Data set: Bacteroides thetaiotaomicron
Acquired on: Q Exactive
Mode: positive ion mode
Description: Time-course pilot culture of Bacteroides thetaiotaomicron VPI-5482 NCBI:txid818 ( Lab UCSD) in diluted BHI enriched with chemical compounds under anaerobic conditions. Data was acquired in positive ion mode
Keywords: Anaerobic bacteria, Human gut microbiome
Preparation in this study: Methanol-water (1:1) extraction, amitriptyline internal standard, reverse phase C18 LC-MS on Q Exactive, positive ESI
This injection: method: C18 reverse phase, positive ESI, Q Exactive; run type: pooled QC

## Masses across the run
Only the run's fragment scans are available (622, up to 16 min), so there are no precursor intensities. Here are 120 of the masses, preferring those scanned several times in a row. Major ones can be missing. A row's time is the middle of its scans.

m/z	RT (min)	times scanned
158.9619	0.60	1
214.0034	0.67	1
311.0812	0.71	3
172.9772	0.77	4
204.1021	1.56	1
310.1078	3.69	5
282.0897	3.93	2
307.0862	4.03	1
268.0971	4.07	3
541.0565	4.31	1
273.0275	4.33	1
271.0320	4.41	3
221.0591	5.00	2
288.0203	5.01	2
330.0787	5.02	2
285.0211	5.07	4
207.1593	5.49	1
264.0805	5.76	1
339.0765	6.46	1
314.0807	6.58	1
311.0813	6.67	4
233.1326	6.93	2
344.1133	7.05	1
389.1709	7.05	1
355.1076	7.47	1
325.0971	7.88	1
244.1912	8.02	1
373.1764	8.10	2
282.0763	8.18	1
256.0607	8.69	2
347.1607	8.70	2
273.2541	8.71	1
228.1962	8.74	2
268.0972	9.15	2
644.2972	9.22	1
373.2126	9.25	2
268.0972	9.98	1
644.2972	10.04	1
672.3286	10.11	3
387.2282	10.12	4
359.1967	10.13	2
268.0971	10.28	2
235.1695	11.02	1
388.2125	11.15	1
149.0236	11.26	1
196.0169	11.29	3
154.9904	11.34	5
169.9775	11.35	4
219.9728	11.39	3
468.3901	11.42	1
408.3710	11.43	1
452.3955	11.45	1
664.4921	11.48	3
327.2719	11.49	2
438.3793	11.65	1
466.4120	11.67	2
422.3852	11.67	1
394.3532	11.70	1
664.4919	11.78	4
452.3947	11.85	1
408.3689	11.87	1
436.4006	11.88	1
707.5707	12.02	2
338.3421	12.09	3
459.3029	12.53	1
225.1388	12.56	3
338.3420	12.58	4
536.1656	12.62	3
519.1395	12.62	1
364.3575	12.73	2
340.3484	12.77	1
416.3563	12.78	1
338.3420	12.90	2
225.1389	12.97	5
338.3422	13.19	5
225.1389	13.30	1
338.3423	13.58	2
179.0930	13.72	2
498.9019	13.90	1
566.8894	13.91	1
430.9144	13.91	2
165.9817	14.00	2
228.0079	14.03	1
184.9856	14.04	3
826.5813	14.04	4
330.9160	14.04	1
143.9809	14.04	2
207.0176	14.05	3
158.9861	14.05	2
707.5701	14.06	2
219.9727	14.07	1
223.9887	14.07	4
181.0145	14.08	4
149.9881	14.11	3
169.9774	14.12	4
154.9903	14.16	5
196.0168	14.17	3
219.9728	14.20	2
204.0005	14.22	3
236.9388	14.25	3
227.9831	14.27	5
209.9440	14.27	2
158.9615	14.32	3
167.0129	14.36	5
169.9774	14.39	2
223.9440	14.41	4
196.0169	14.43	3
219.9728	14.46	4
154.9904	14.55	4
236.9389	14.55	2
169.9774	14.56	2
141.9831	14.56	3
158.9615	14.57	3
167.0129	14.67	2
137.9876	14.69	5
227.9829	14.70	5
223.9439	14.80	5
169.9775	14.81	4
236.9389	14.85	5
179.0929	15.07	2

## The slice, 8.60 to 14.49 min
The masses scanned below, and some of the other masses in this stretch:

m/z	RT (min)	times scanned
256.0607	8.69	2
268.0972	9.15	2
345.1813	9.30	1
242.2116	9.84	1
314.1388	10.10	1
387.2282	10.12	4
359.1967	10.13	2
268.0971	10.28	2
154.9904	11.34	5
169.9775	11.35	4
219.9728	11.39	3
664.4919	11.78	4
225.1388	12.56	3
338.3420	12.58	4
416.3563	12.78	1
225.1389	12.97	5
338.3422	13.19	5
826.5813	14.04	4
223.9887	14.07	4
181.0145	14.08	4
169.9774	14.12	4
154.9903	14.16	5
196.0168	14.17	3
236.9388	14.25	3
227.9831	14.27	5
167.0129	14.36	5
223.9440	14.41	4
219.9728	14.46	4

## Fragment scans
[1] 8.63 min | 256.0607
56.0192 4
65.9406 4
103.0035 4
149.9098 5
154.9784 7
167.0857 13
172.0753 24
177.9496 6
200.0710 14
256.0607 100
Tentative composition C14H10NO4+. A better scan would help confirm this. Estimated probability 0.82.
Candidates, with the chance of each:
Nebicapone, O=C(Cc1ccccc1)c1cc(O)c(O)c([N+](=O)[O-])c1 as [M+H-H2O]+: 5%
O=c1oc2ccccc2nc1C=C(O)c1ccco1 as [M+H]+: 5%
none of these: 90%

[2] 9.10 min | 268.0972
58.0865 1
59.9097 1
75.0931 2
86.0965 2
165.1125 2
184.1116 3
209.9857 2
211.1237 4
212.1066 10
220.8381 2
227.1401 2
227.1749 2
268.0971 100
Peaks explained: 212.1066 C14H14NO+, 184.1116 C13H14N+. Ion formula C16H14NO3+; adduct and structure open.

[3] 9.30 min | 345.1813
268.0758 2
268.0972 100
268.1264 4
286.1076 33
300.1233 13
Assigned product ions: 300.1233 C17H18NO4+, 286.1076 C16H16NO4+, 268.0972 C16H14NO3+. Tentative composition C19H25N2O4+. Estimated probability 0.77.
Candidates for C19H21NO4 [M+NH4]+, with the chance of each:
CCCOC(=O)c1cccc(N2C(=O)C3C4CCC(C4)C3C2=O)c1: 12%
CC(C)OC(=O)c1cccc(N2C(=O)C3C4CCC(C4)C3C2=O)c1: 8%
CC(C)OC(=O)c1cc2cc3c4c(c2oc1=O)CCCN4CCC3: 4%
none of these: 76%

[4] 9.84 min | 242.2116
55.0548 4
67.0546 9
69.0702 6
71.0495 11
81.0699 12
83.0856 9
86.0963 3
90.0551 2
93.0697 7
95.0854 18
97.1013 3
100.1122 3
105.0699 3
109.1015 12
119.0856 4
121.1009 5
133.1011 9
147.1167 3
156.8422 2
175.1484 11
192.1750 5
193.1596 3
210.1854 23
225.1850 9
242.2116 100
Tentatively methyl (Z)-13-aminotridec-8-enoate, COC(=O)CCCCCCC=CCCCCN or a related isomer (C14H27NO2, [M+H]+). Estimated probability 0.52.

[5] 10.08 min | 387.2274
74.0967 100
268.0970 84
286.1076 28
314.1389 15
C22H31N2O4+; most likely C22H30N2O4 as [M+H]+. No structure assigned. Estimated probability 0.90.

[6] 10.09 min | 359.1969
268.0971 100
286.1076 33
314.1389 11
Tentative composition C20H27N2O4+. Some main peaks are unassigned, so the spectrum may be mixed.

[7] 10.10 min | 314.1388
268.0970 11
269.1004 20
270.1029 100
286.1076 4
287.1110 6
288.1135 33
Ion formula C18H20NO4+; adduct and structure open. Some main peaks are unassigned, so the spectrum may be mixed.

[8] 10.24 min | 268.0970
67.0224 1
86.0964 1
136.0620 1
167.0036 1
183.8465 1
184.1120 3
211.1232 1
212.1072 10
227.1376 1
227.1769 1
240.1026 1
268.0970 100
Ion formula C16H14NO3+; adduct and structure open. Estimated probability 1.00. Class: Coumarins and derivatives.

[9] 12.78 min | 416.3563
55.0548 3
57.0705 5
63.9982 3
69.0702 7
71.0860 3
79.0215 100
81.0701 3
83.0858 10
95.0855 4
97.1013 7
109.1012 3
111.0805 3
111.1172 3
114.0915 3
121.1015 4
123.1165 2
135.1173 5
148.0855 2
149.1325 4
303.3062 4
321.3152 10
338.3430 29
Tentative formulas, best first: C24H50NO2S+ 0.12.

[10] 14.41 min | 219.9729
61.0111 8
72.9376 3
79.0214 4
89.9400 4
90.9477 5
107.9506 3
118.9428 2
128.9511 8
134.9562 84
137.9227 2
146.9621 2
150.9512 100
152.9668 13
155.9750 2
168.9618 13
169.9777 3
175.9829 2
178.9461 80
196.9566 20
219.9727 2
Reads as inorganic or metal-containing ion. Estimated probability 0.80.

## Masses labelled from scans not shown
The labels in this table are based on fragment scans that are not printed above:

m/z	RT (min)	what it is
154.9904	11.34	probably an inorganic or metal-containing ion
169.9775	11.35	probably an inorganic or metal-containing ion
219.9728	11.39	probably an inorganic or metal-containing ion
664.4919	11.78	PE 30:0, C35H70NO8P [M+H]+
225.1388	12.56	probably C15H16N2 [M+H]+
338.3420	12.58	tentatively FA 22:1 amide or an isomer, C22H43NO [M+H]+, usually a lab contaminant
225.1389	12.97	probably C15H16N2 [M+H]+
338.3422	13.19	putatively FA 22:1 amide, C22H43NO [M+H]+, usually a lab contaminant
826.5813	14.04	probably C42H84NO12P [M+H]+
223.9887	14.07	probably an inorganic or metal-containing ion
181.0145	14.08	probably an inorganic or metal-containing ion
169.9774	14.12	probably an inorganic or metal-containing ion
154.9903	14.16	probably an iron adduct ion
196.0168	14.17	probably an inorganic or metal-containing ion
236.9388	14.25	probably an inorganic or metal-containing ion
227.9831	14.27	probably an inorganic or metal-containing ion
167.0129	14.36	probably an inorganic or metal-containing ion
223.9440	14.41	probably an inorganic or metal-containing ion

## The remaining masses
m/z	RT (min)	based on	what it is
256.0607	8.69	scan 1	tentatively C14H10NO4+
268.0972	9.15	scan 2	probably C16H14NO3+
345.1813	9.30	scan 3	tentatively C19H25N2O4+
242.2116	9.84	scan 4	tentatively methyl (Z)-13-aminotridec-8-enoate or an isomer, C14H27NO2 [M+H]+
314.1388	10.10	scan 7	probably C18H20NO4+ (the spectrum may be mixed)
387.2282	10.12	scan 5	probably C22H30N2O4 [M+H]+
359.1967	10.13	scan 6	tentatively C20H27N2O4+ (the spectrum may be mixed)
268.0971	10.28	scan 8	C16H14NO3+
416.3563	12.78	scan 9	unknown
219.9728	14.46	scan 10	probably an inorganic or metal-containing ion